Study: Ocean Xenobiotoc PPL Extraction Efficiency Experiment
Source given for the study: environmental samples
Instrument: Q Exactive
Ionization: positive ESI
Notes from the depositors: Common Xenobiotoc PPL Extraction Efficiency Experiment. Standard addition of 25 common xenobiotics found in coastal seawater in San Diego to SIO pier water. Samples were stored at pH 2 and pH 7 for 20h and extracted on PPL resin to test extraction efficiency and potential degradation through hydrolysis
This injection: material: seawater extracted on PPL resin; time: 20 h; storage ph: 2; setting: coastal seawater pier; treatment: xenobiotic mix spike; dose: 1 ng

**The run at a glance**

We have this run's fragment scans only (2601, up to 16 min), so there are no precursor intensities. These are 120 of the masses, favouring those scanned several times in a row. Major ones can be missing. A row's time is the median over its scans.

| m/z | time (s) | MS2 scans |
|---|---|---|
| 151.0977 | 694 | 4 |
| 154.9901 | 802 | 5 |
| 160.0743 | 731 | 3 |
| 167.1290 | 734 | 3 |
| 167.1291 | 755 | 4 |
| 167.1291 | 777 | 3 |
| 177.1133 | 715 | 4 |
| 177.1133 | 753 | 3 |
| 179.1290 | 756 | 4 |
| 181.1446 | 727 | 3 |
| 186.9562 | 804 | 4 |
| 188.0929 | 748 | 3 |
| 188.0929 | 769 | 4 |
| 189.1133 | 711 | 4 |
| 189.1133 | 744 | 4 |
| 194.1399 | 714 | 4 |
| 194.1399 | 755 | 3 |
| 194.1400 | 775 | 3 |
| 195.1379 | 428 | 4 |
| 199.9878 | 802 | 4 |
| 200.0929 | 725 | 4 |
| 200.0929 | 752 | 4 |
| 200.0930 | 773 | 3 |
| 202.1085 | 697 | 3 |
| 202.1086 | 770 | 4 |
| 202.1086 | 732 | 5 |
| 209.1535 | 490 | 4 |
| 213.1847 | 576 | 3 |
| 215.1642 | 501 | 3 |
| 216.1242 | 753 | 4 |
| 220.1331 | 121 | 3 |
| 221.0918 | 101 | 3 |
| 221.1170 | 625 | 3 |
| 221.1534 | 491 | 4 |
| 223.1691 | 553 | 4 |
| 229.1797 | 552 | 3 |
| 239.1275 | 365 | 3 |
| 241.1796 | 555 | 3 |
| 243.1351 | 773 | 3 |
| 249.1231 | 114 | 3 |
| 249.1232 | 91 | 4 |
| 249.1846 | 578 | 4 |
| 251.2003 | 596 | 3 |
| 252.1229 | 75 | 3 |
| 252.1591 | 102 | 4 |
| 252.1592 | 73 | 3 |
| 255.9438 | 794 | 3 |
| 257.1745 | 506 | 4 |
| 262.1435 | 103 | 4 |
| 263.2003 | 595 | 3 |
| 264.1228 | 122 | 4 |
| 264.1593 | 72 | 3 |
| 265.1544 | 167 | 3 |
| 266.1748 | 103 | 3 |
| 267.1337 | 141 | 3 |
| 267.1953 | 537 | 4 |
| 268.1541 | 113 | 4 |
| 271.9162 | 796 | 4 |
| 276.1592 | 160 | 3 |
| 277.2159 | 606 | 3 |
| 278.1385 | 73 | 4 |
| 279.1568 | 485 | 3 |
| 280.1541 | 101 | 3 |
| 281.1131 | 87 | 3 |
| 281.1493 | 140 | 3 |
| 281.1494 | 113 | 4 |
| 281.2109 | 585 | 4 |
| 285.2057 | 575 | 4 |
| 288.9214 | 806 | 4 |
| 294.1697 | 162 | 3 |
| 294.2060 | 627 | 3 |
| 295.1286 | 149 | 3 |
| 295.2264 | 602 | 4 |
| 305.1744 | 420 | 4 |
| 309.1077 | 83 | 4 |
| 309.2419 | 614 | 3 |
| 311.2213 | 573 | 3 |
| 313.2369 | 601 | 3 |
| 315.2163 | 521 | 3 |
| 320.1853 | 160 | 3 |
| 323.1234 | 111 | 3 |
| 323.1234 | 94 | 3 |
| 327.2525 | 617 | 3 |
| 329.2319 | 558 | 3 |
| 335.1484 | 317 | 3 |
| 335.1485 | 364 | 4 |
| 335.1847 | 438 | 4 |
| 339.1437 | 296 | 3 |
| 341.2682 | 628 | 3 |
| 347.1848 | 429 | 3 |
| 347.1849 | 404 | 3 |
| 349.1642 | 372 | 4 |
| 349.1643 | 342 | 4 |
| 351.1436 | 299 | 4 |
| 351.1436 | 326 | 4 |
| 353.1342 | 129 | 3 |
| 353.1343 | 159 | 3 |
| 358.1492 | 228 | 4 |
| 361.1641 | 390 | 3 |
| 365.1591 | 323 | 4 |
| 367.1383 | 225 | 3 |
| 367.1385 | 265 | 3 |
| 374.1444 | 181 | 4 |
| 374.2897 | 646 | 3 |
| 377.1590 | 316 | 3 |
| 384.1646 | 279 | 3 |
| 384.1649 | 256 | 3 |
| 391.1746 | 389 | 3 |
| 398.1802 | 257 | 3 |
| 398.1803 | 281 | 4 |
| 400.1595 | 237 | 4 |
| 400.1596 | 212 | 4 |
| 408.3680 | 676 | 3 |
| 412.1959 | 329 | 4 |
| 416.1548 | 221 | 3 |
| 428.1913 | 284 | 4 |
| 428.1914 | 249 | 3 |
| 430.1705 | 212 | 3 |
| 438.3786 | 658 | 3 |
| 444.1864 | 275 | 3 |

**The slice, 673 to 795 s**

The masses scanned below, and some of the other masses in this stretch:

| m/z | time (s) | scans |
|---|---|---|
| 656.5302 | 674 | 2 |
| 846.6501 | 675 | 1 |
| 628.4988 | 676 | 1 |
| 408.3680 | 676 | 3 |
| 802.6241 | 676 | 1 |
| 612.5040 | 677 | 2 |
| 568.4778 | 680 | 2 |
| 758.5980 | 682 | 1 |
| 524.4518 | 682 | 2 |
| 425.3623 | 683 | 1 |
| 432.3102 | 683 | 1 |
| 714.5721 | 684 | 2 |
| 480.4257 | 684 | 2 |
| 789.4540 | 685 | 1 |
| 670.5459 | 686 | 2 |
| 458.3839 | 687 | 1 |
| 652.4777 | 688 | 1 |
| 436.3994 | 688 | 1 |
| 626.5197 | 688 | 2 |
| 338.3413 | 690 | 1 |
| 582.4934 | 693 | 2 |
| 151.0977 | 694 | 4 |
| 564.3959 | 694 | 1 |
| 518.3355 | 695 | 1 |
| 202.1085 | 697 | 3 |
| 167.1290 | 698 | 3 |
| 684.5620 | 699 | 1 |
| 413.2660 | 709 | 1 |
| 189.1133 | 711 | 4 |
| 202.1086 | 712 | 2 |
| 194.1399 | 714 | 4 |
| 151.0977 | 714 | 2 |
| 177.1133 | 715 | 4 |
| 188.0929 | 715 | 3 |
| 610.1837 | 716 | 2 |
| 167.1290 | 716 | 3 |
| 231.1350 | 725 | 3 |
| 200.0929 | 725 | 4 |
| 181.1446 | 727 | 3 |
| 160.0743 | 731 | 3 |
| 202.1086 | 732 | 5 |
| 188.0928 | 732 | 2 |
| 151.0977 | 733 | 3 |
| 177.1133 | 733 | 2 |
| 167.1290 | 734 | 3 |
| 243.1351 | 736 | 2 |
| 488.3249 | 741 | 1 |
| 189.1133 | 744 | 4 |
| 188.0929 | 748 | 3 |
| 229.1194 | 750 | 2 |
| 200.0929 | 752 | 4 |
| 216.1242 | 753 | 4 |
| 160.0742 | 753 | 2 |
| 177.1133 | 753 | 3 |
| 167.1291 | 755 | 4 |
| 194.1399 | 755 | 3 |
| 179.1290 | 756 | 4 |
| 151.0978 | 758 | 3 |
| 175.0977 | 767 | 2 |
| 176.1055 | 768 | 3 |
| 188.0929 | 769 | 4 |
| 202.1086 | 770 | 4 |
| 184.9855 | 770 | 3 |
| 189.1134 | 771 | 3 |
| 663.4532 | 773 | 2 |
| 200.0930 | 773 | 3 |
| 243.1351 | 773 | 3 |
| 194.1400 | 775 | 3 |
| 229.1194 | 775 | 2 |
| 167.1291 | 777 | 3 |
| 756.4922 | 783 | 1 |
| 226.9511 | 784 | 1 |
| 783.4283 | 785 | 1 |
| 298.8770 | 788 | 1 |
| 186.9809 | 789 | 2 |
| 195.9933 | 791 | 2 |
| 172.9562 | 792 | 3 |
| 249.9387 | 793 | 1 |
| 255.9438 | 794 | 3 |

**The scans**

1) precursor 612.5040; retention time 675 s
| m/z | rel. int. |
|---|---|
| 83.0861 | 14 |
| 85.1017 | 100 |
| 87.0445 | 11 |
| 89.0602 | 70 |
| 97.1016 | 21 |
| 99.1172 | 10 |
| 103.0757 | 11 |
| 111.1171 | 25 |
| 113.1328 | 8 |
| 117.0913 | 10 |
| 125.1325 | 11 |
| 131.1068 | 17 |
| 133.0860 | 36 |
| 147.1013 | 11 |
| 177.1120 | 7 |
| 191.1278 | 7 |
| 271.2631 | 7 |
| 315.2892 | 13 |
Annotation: Likely formula C32H66O9 ([M+NH4]+, ion C32H70NO9+). Likely class: Organooxygen compounds.
Chance of each structure for C32H66O9 [M+NH4]+: CCCCCCCCCCCCCOCCOCCOCCOCCOCCOCCOCCOCCOC(C)C, p=0.20; CCCCCCCCCCCCCOCC(C)OCC(C)OCC(C)OCCOCCOCCOCCOCCO, p=0.18; something else, p=0.62
Assigned peaks: 83.0861: C6H11+; 85.1017: C6H13+; 87.0445: C4H7O2+; 97.1016: C7H13+; 99.1172: C7H15+; 103.0757: C5H11O2+; 111.1171: C8H15+; 113.1328: C8H17+; 117.0913: C6H13O2+; 125.1325: C9H17+; 131.1068: C7H15O2+; 147.1013: C7H15O3+; 191.1278: C9H19O4+; 271.2631: C17H35O2+; 315.2892: C19H39O3+

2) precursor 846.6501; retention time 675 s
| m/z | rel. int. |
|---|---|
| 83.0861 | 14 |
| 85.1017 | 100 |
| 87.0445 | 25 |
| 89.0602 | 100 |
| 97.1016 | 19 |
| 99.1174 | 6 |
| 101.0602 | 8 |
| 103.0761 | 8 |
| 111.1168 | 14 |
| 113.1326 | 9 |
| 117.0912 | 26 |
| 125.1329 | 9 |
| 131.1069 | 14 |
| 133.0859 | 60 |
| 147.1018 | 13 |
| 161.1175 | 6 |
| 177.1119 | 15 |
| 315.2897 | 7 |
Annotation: Likely formula C43H88O14 ([M+NH4]+, ion C43H92NO14+).
Assigned peaks: 83.0861: C6H11+; 85.1017: C6H13+; 87.0445: C4H7O2+; 89.0602: C4H9O2+; 97.1016: C7H13+; 99.1174: C7H15+; 101.0602: C5H9O2+; 103.0761: C5H11O2+; 111.1168: C8H15+; 113.1326: C8H17+; 117.0912: C6H13O2+; 125.1329: C9H17+; 131.1069: C7H15O2+; 147.1018: C7H15O3+; 161.1175: C8H17O3+; 177.1119: C8H17O4+; 315.2897: C19H39O3+

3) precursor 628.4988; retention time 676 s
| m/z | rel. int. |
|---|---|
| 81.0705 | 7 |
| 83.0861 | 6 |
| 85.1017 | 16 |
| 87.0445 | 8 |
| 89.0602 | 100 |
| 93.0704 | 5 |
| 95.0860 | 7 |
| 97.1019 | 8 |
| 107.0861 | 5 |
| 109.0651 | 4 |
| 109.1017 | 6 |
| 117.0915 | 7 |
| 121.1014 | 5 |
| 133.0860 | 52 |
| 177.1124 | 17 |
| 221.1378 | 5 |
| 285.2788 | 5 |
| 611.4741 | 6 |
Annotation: Likely formula C32H66O10 ([M+NH4]+, ion C32H70NO10+). Likely class: Organooxygen compounds.
Chance of each structure for C32H66O10 [M+NH4]+: CCCCCCCCCCCCCCOCCOCCOCCOCCOCCOCCOCCOCCOCCO, p=0.50; something else, p=0.50
Assigned peaks: 81.0705: C6H9+; 83.0861: C6H11+; 85.1017: C6H13+; 87.0445: C4H7O2+; 89.0602: C4H9O2+; 93.0704: C7H9+; 95.0860: C7H11+; 97.1019: C7H13+; 107.0861: C8H11+; 109.0651: C7H9O+; 109.1017: C8H13+; 117.0915: C6H13O2+; 177.1124: C8H17O4+; 285.2788: C18H37O2+; 611.4741: C32H67O10+ loss of NH3

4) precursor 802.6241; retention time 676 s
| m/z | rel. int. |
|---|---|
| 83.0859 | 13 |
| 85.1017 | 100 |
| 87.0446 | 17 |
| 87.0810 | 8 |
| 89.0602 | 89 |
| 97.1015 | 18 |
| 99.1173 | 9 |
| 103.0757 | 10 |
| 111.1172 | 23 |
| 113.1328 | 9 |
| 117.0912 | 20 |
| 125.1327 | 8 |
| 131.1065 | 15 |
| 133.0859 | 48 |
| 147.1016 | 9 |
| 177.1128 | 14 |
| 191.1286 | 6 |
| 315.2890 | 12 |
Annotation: Tentatively CCCCCCCCCCCCCCCCCOCCOCCOCCOCCOCCOCCOCCOCCOCCOCCOCCOCCO or a related isomer (C41H84O13, [M+NH4]+). Likely class: Organooxygen compounds.
Assigned peaks: 83.0859: C6H11+; 85.1017: C6H13+; 87.0446: C4H7O2+; 87.0810: C5H11O+; 89.0602: C4H9O2+; 97.1015: C7H13+; 99.1173: C7H15+; 103.0757: C5H11O2+; 111.1172: C8H15+; 113.1328: C8H17+; 117.0912: C6H13O2+; 125.1327: C9H17+; 131.1065: C7H15O2+; 147.1016: C7H15O3+; 177.1128: C8H17O4+; 191.1286: C9H19O4+

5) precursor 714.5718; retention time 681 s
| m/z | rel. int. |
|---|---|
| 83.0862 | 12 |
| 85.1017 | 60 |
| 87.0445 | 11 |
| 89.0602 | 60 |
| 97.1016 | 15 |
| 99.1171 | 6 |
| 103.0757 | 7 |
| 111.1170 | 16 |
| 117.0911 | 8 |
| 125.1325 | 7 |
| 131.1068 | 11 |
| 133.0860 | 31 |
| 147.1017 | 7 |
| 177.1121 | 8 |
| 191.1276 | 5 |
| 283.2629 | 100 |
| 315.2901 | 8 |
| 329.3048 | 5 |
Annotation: Likely formula C37H76O11 ([M+NH4]+, ion C37H80NO11+). Likely class: Organooxygen compounds.
Assigned peaks: 83.0862: C6H11+; 85.1017: C6H13+; 87.0445: C4H7O2+; 97.1016: C7H13+; 99.1171: C7H15+; 103.0757: C5H11O2+; 111.1170: C8H15+; 117.0911: C6H13O2+; 125.1325: C9H17+; 131.1068: C7H15O2+; 147.1017: C7H15O3+; 191.1276: C9H19O4+; 283.2629: C18H35O2+; 315.2901: C19H39O3+

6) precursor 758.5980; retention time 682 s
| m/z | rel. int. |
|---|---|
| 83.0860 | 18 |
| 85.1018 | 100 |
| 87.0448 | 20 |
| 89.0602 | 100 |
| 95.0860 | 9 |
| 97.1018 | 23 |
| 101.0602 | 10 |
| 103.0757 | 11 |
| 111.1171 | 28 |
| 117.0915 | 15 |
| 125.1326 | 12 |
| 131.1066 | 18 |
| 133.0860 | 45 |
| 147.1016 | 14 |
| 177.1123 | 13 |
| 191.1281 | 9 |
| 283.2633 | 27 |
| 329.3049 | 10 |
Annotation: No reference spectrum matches. No formula scored well. Fragments with one fitting formula: 147.1016 C7H15O3+, 131.1066 C7H15O2+, 125.1326 C9H17+, 117.0915 C6H13O2+, 111.1171 C8H15+, 103.0757 C5H11O2+, 101.0602 C5H9O2+, 97.1018 C7H13+, 95.0860 C7H11+, 89.0602 C4H9O2+, 85.1018 C6H13+, 83.0860 C6H11+. Often a marker: 89.0602 (polyethylene glycol unit); isomers are possible.

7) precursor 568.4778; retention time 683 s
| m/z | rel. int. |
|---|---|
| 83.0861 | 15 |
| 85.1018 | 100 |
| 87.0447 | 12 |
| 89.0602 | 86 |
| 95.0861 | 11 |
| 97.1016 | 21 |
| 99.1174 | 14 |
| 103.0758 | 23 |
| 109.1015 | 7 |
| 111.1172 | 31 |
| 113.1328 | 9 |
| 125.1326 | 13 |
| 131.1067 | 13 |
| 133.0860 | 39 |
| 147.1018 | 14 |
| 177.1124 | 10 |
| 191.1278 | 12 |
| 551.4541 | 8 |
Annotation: Tentatively CCCCCCCCCCCCCCCCOCCOCCOCCOCCOCCOCCOCCO or a related isomer (C30H62O8, [M+NH4]+).
Assigned peaks: 83.0861: C6H11+; 85.1018: C6H13+; 87.0447: C4H7O2+; 95.0861: C7H11+; 97.1016: C7H13+; 99.1174: C7H15+; 103.0758: C5H11O2+; 109.1015: C8H13+; 111.1172: C8H15+; 113.1328: C8H17+; 125.1326: C9H17+; 131.1067: C7H15O2+; 147.1018: C7H15O3+; 191.1278: C9H19O4+; 551.4541: C30H63O8+ loss of NH3

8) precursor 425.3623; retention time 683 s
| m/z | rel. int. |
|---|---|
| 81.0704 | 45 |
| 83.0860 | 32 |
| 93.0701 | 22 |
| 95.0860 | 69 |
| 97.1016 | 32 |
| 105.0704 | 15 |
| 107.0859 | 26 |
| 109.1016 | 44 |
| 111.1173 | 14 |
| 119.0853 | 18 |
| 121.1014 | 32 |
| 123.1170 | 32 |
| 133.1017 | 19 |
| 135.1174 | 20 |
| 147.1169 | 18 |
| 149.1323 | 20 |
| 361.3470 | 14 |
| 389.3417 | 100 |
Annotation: The ion is C26H49O4+. Likely class: Fatty Acyls.
Assigned peaks: 81.0704: C6H9+; 83.0860: C6H11+; 93.0701: C7H9+; 95.0860: C7H11+; 97.1016: C7H13+; 105.0704: C8H9+; 107.0859: C8H11+; 109.1016: C8H13+; 111.1173: C8H15+; 119.0853: C9H11+; 123.1170: C9H15+; 135.1174: C10H15+; 147.1169: C11H15+; 149.1323: C11H17+; 361.3470: C25H45O+ loss of CH2O2 + H2O; 389.3417: C26H45O2+ loss of 2 H2O

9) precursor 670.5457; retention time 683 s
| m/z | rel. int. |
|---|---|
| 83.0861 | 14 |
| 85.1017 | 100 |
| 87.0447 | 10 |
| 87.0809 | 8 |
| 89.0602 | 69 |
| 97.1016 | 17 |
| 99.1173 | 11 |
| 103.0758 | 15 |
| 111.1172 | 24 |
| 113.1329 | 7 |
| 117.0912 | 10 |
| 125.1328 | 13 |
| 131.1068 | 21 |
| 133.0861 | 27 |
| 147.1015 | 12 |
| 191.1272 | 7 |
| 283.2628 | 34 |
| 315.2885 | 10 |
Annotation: Tentatively CCCCCCCCCCCCOCC(C)OCC(C)OCC(C)OCC(C)OCC(C)OCCOCCOCCOCCO or a related isomer (C35H72O10, [M+NH4]+). Likely class: Organooxygen compounds.
Assigned peaks: 83.0861: C6H11+; 85.1017: C6H13+; 87.0447: C4H7O2+; 87.0809: C5H11O+; 97.1016: C7H13+; 99.1173: C7H15+; 103.0758: C5H11O2+; 111.1172: C8H15+; 113.1329: C8H17+; 117.0912: C6H13O2+; 125.1328: C9H17+; 131.1068: C7H15O2+; 147.1015: C7H15O3+; 283.2628: C18H35O2+

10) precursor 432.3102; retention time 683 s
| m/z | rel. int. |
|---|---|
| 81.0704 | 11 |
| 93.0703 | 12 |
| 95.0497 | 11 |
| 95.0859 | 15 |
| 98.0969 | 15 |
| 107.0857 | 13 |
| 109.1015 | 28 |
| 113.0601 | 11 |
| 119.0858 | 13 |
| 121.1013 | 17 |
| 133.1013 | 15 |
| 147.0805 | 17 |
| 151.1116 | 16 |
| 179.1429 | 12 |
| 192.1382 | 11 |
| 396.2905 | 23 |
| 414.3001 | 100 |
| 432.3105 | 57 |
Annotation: The ion is C26H42NO4+.
Assigned peaks: 81.0704: C6H9+; 93.0703: C7H9+; 95.0497: C6H7O+; 95.0859: C7H11+; 98.0969: C6H12N+; 107.0857: C8H11+; 109.1015: C8H13+; 113.0601: C6H9O2+; 119.0858: C9H11+; 147.0805: C10H11O+; 151.1116: C10H15O+; 179.1429: C12H19O+; 192.1382: C12H18NO+; 396.2905: C26H38NO2+ loss of 2 H2O; 414.3001: C26H40NO3+ loss of H2O; 432.3105: precursor

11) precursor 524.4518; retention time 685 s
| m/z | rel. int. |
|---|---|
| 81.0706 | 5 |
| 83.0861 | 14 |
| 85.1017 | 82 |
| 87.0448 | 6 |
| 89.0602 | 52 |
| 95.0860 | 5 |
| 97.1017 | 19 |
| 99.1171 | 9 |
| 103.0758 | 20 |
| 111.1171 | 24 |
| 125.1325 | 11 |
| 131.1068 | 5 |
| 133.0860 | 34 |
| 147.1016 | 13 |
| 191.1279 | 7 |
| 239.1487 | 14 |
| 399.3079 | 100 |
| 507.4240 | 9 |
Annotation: Likely formula C28H58O7 ([M+NH4]+, ion C28H62NO7+). Likely class: Organooxygen compounds.
Chance of each structure for C28H58O7 [M+NH4]+: CCCCCCCCCCCCCCCCOCCOCCOCCOCCOCCOCCO, p=0.11; CCCCCCCCCCCCCCCOCC(C)OCCOCCOCCOCCOCCO (in silico), p=0.03; something else, p=0.86
Assigned peaks: 81.0706: C6H9+; 83.0861: C6H11+; 85.1017: C6H13+; 87.0448: C4H7O2+; 95.0860: C7H11+; 97.1017: C7H13+; 99.1171: C7H15+; 103.0758: C5H11O2+; 111.1171: C8H15+; 125.1325: C9H17+; 131.1068: C7H15O2+; 147.1016: C7H15O3+; 191.1279: C9H19O4+; 239.1487: C10H23O6+

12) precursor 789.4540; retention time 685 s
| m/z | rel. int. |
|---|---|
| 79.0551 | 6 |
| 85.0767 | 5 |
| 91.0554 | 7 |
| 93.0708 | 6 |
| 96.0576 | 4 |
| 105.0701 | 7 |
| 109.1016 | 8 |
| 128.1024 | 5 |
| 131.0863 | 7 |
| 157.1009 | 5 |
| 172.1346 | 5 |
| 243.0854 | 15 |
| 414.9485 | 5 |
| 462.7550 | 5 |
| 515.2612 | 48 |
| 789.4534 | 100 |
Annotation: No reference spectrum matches. No formula scored well. Fragments with one fitting formula: 131.0863 C10H11+, 109.1016 C8H13+, 105.0701 C8H9+.

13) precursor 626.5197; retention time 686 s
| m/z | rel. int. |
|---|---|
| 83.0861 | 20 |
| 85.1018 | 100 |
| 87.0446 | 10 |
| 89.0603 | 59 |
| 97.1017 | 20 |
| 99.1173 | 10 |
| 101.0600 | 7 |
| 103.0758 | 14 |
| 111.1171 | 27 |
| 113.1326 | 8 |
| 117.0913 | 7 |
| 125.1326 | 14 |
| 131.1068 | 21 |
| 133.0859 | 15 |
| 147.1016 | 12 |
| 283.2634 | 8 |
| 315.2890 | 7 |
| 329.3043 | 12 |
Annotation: Tentatively CCCCCCCCCCCCOCC(C)OCC(C)OCC(C)OCC(C)OCC(C)OCCOCCOCCO or a related isomer (C33H68O9, [M+NH4]+). Likely class: Organooxygen compounds.
Chance of each structure for C33H68O9 [M+NH4]+: CCCCCCCCCCCCOCC(C)OCC(C)OCC(C)OCC(C)OCC(C)OCCOCCOCCO, p=0.27; something else, p=0.73
Assigned peaks: 83.0861: C6H11+; 85.1018: C6H13+; 87.0446: C4H7O2+; 97.1017: C7H13+; 99.1173: C7H15+; 101.0600: C5H9O2+; 103.0758: C5H11O2+; 111.1171: C8H15+; 113.1326: C8H17+; 117.0913: C6H13O2+; 125.1326: C9H17+; 131.1068: C7H15O2+; 147.1016: C7H15O3+; 283.2634: C18H35O2+

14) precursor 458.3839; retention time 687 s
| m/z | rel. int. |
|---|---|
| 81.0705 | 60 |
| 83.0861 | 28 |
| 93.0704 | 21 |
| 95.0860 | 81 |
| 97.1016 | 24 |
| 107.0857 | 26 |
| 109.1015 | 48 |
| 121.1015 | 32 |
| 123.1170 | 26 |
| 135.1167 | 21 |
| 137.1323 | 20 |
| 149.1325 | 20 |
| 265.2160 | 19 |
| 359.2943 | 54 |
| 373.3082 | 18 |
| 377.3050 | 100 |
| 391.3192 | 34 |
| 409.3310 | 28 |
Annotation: Likely formula C26H48O5 ([M+NH4]+, ion C26H52NO5+).
Assigned peaks: 81.0705: C6H9+; 83.0861: C6H11+; 93.0704: C7H9+; 95.0860: C7H11+; 97.1016: C7H13+; 107.0857: C8H11+; 109.1015: C8H13+; 123.1170: C9H15+; 135.1167: C10H15+; 137.1323: C10H17+; 149.1325: C11H17+; 359.2943: C24H39O2+; 377.3050: C24H41O3+; 409.3310: C25H45O4+

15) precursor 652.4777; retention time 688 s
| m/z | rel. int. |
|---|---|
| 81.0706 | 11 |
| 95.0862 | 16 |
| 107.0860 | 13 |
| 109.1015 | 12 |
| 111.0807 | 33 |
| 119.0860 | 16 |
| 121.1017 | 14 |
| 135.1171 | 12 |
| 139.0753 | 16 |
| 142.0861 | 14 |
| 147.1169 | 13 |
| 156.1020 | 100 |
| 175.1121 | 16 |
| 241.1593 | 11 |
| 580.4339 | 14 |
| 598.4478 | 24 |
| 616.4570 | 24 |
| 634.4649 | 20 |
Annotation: The ion is C37H66NO8+.
Assigned peaks: 81.0706: C6H9+; 95.0862: C7H11+; 107.0860: C8H11+; 109.1015: C8H13+; 111.0807: C7H11O+; 119.0860: C9H11+; 135.1171: C10H15+; 139.0753: C8H11O2+; 142.0861: C7H12NO2+; 147.1169: C11H15+; 156.1020: C8H14NO2+; 175.1121: C12H15O+; 241.1593: C17H21O+; 580.4339: C34H60O7+•; 598.4478: C37H60NO5+ loss of 3 H2O; 616.4570: C37H62NO6+ loss of 2 H2O

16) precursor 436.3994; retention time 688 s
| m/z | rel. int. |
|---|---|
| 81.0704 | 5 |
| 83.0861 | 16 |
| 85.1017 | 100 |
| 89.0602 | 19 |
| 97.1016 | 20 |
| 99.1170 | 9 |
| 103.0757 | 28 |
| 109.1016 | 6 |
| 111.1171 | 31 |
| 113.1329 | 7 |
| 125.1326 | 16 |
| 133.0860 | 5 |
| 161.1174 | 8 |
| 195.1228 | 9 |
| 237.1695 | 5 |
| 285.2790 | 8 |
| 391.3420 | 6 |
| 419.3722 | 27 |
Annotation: Likely formula C24H50O5 ([M+NH4]+, ion C24H54NO5+). Likely class: Organooxygen compounds.
Assigned peaks: 81.0704: C6H9+; 83.0861: C6H11+; 85.1017: C6H13+; 97.1016: C7H13+; 99.1170: C7H15+; 103.0757: C5H11O2+; 109.1016: C8H13+; 111.1171: C8H15+; 113.1329: C8H17+; 125.1326: C9H17+; 161.1174: C8H17O3+; 195.1228: C8H19O5+; 237.1695: C11H25O5+; 391.3420: C22H47O5+ loss of C2H7N

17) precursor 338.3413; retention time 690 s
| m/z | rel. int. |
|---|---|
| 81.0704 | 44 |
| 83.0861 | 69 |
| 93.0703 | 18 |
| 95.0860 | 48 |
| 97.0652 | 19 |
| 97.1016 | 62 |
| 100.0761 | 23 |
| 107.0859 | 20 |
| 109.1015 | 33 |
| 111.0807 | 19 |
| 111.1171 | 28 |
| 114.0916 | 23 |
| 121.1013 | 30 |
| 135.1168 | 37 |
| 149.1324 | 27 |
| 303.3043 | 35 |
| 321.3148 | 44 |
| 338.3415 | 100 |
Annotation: The ion is C22H44NO+. Likely class: Fatty Acyls.
Assigned peaks: 81.0704: C6H9+; 83.0861: C6H11+; 93.0703: C7H9+; 95.0860: C7H11+; 97.0652: C6H9O+; 97.1016: C7H13+; 100.0761: C5H10NO+; 107.0859: C8H11+; 109.1015: C8H13+; 111.0807: C7H11O+; 111.1171: C8H15+; 114.0916: C6H12NO+; 135.1168: C10H15+; 149.1324: C11H17+; 338.3415: precursor

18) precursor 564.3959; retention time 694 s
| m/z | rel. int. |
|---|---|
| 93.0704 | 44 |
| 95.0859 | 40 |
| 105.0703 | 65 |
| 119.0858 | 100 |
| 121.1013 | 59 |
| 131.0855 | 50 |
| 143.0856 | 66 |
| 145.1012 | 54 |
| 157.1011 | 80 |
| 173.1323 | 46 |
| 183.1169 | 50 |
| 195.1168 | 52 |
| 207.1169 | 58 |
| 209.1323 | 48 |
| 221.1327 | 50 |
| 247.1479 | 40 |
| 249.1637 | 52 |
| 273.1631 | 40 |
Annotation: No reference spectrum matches. No formula scored well. Fragments with one fitting formula: 157.1011 C12H13+, 145.1012 C11H13+, 143.0856 C11H11+, 131.0855 C10H11+, 119.0858 C9H11+, 105.0703 C8H9+, 95.0859 C7H11+, 93.0704 C7H9+.

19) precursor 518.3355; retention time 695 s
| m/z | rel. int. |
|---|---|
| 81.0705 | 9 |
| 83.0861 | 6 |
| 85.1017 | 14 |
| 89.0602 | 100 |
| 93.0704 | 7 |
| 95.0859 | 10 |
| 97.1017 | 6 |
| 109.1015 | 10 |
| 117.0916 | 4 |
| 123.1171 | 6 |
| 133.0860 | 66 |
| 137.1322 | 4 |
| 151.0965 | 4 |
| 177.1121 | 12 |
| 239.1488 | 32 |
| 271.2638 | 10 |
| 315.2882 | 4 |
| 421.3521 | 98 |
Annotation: Tentatively CCCCCCCCCCCCCOCCOCCOCCOCCOCCOS(=O)(=O)O or a related isomer (C23H48O9S, [M+NH4]+). Likely class: Organic sulfuric acids and derivatives.
Assigned peaks: 81.0705: C6H9+; 83.0861: C6H11+; 85.1017: C6H13+; 89.0602: C4H9O2+; 93.0704: C7H9+; 95.0859: C7H11+; 97.1017: C7H13+; 109.1015: C8H13+; 117.0916: C6H13O2+; 123.1171: C9H15+; 137.1322: C10H17+; 151.0965: C6H15O4+; 177.1121: C8H17O4+; 239.1488: C10H23O6+; 271.2638: C17H35O2+

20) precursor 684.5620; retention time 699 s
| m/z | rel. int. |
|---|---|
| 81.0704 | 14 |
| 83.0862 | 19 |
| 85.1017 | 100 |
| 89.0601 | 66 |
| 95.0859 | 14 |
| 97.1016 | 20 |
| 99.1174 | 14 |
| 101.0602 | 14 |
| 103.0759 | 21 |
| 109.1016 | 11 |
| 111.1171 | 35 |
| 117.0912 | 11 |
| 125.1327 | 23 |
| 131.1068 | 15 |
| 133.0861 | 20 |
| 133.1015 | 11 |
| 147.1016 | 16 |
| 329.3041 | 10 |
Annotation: Likely formula C36H74O10 ([M+NH4]+, ion C36H78NO10+). Likely class: Organooxygen compounds.
Chance of each structure for C36H74O10 [M+NH4]+: CCCCCCCCCCCCOCC(C)OCC(C)OCC(C)OCC(C)OCC(C)OCC(C)OCCOCCOCCO, p=0.27; something else, p=0.73
Assigned peaks: 81.0704: C6H9+; 83.0862: C6H11+; 85.1017: C6H13+; 95.0859: C7H11+; 97.1016: C7H13+; 99.1174: C7H15+; 101.0602: C5H9O2+; 103.0759: C5H11O2+; 109.1016: C8H13+; 111.1171: C8H15+; 117.0912: C6H13O2+; 125.1327: C9H17+; 131.1068: C7H15O2+; 147.1016: C7H15O3+

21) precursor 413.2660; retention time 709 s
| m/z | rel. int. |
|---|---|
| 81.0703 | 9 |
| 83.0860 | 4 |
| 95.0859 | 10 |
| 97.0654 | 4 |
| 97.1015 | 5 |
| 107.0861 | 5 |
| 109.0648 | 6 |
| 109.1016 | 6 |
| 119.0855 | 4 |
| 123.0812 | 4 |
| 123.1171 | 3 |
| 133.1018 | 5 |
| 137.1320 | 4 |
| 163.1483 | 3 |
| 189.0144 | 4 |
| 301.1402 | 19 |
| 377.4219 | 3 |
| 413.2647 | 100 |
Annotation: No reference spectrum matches. No formula scored well. Fragments with one fitting formula: 163.1483 C12H19+, 123.1171 C9H15+, 123.0812 C8H11O+, 119.0855 C9H11+, 109.1016 C8H13+, 109.0648 C7H9O+, 107.0861 C8H11+, 97.1015 C7H13+, 97.0654 C6H9O+, 95.0859 C7H11+, 83.0860 C6H11+, 81.0703 C6H9+.

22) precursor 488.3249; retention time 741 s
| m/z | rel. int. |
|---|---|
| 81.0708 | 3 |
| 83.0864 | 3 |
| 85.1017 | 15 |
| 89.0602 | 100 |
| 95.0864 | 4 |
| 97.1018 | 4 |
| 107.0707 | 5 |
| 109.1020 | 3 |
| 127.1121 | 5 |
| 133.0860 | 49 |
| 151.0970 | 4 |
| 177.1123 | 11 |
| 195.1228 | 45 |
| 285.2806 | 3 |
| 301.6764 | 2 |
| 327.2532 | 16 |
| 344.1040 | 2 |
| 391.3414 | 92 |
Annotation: [M+NH4]+ of C22H46O8S; probably CCCCCCCCCCCCCCOCCOCCOCCOCCOS(=O)(=O)O or a near isomer. Likely class: Organic sulfuric acids and derivatives.
Assigned peaks: 85.1017: C6H13+; 89.0602: C4H9O2+; 95.0864: C7H11+; 97.1018: C7H13+; 107.0707: C4H11O3+; 127.1121: C8H15O+; 177.1123: C8H17O4+; 195.1228: C8H19O5+; 327.2532: C19H35O4+

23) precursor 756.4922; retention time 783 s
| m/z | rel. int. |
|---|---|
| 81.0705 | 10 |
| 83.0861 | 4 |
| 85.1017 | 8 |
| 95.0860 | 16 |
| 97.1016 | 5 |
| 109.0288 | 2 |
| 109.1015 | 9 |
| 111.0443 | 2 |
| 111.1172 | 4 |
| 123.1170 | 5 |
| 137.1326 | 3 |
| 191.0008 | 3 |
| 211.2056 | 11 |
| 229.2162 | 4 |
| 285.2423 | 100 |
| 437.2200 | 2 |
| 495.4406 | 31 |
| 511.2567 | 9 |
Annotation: Level 3: SQDG 14:0_14:0 | C37H70O12S | [M+NH4]+.
Assigned peaks: 81.0705: C6H9+; 85.1017: C6H13+; 95.0860: C7H11+; 97.1016: C7H13+; 109.1015: C8H13+; 123.1170: C9H15+; 211.2056: C14H27O+; 229.2162: C14H29O2+; 285.2423: C17H33O3+; 495.4406: C31H59O4+

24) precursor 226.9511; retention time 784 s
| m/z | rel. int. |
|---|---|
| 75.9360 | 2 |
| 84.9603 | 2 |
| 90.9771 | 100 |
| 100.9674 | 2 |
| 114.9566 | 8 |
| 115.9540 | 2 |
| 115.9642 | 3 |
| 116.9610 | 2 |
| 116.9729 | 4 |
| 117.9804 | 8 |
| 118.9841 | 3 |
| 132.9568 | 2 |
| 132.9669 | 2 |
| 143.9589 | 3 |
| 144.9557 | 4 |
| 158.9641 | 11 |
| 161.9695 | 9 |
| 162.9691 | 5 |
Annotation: Likely salt cluster ion.

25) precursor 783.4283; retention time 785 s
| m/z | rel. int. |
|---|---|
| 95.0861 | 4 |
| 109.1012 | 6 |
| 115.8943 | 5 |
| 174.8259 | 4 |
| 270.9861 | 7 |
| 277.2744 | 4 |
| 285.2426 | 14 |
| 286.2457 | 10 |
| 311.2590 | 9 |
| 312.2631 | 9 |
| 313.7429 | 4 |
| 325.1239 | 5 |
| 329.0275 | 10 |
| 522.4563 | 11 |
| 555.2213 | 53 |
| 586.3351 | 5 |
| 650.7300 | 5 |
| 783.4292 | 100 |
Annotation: Elutes with scan 23, and the two masses fit one molecule, C37H70O12S, as [M+NH4]+ there and [M+2Na-H]+ here. Without that clue: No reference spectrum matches. No formula scored well. Fragments with one fitting formula: 109.1012 C8H13+, 95.0861 C7H11+.

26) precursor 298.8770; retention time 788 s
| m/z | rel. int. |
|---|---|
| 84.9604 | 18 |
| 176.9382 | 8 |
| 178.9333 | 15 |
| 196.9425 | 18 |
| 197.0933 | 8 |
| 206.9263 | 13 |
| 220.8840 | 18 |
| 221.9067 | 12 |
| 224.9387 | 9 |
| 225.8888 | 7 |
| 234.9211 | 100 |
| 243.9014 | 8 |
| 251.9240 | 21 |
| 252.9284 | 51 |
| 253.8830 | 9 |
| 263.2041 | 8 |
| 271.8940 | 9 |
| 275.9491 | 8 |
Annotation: Likely inorganic or metal-containing ion.

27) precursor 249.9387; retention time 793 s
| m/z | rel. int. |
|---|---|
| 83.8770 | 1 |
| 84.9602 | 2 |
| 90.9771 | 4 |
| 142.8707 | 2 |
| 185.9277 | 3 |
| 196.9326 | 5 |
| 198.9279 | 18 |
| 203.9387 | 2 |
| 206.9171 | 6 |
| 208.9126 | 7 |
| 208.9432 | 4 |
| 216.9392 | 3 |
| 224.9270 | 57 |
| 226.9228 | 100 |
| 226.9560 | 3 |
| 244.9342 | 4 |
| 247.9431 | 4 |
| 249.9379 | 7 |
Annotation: Likely inorganic or metal-containing ion.

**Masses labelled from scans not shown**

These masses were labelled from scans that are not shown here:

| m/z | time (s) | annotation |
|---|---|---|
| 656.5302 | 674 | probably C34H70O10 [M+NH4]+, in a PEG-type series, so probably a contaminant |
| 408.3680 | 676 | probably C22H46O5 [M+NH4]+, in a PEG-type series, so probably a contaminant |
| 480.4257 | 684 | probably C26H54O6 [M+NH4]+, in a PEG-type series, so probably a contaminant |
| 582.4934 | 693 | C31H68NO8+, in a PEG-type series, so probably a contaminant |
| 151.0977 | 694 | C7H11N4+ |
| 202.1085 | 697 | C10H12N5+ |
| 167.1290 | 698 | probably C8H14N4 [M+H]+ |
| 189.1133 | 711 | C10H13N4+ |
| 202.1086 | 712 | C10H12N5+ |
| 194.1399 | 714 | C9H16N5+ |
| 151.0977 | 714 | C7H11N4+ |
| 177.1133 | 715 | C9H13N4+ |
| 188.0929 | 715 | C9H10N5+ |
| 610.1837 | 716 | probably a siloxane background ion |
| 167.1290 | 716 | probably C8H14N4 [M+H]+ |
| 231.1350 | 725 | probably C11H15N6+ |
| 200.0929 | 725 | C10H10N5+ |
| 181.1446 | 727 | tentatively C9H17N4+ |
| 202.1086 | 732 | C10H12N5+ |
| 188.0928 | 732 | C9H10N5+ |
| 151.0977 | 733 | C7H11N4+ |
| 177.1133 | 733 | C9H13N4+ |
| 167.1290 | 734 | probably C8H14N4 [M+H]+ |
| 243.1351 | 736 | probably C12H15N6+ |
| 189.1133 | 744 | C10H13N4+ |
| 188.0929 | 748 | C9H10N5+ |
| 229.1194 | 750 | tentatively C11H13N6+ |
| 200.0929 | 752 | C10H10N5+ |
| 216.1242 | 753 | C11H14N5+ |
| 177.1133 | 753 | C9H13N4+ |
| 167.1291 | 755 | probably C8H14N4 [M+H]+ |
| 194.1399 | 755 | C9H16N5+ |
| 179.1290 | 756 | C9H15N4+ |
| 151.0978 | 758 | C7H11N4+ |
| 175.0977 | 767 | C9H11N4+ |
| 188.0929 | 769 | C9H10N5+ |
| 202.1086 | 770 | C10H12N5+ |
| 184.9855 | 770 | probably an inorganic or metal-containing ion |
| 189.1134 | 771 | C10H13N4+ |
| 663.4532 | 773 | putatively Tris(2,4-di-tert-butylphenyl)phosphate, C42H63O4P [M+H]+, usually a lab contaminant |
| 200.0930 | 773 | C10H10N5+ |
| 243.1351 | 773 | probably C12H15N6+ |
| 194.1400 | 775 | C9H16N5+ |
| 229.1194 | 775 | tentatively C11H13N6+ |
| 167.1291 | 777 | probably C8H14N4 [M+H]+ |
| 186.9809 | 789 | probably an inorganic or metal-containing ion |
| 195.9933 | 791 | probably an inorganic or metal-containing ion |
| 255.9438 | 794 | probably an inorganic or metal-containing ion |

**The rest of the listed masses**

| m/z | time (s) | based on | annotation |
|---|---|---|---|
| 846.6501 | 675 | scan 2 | probably C43H88O14 [M+NH4]+, in a PEG-type series, so probably a contaminant |
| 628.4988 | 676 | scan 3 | probably C32H66O10 [M+NH4]+, in a PEG-type series, so probably a contaminant |
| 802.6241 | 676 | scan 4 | tentatively CCCCCCCCCCCCCCCCCOCCOCCOCCOCCOCCOCCOCCOCCOCCOCCOCCOCCO or an isomer, C41H84O13 [M+NH4]+, usually a lab contaminant |
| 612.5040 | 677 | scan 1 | probably C32H66O9 [M+NH4]+, in a PEG-type series, so probably a contaminant |
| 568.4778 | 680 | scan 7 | tentatively CCCCCCCCCCCCCCCCOCCOCCOCCOCCOCCOCCOCCO or an isomer, C30H62O8 [M+NH4]+, usually a lab contaminant |
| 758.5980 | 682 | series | likely a PEG-type polymer or detergent, one of a series with steps of C2H4O |
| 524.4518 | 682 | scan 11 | probably C28H58O7 [M+NH4]+, in a PEG-type series, so probably a contaminant |
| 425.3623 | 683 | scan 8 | C26H49O4+ |
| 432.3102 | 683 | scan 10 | C26H42NO4+ |
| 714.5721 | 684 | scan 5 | probably C37H76O11 [M+NH4]+, in a PEG-type series, so probably a contaminant |
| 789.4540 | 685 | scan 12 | no label |
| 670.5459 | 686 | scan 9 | tentatively CCCCCCCCCCCCOCC(C)OCC(C)OCC(C)OCC(C)OCC(C)OCCOCCOCCOCCO or an isomer, C35H72O10 [M+NH4]+, usually a lab contaminant |
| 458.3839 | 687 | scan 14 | probably C26H48O5 [M+NH4]+ |
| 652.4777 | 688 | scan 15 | C37H66NO8+ |
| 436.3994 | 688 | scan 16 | probably C24H50O5 [M+NH4]+, in a PEG-type series, so probably a contaminant |
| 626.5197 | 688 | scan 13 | tentatively CCCCCCCCCCCCOCC(C)OCC(C)OCC(C)OCC(C)OCC(C)OCCOCCOCCO or an isomer, C33H68O9 [M+NH4]+, usually a lab contaminant |
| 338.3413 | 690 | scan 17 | C22H44NO+ |
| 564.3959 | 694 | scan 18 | no label |
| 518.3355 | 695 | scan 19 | tentatively CCCCCCCCCCCCCOCCOCCOCCOCCOCCOS(=O)(=O)O or an isomer, C23H48O9S [M+NH4]+, usually a lab contaminant |
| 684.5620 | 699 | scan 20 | probably C36H74O10 [M+NH4]+ |
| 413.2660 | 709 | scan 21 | no label |
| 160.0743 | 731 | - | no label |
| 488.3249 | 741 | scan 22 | likely CCCCCCCCCCCCCCOCCOCCOCCOCCOS(=O)(=O)O or an isomer, C22H46O8S [M+NH4]+, usually a lab contaminant |
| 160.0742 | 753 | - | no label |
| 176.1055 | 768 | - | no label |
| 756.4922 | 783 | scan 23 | SQDG 14:0_14:0, C37H70O12S [M+NH4]+ |
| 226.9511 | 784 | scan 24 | probably a salt cluster ion |
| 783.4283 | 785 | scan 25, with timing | probably [M+2Na-H]+ of the molecule that gives 756.4922 (SQDG 14:0_14:0) |
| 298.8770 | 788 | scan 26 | probably an inorganic or metal-containing ion |
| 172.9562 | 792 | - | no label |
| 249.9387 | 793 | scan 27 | probably an inorganic or metal-containing ion |

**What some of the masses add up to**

- At 783 s, 2 masses probably come from one molecule, SQDG 14:0_14:0 (C37H70O12S): 756.4922 [M+NH4]+ and 783.4283 [M+2Na-H]+.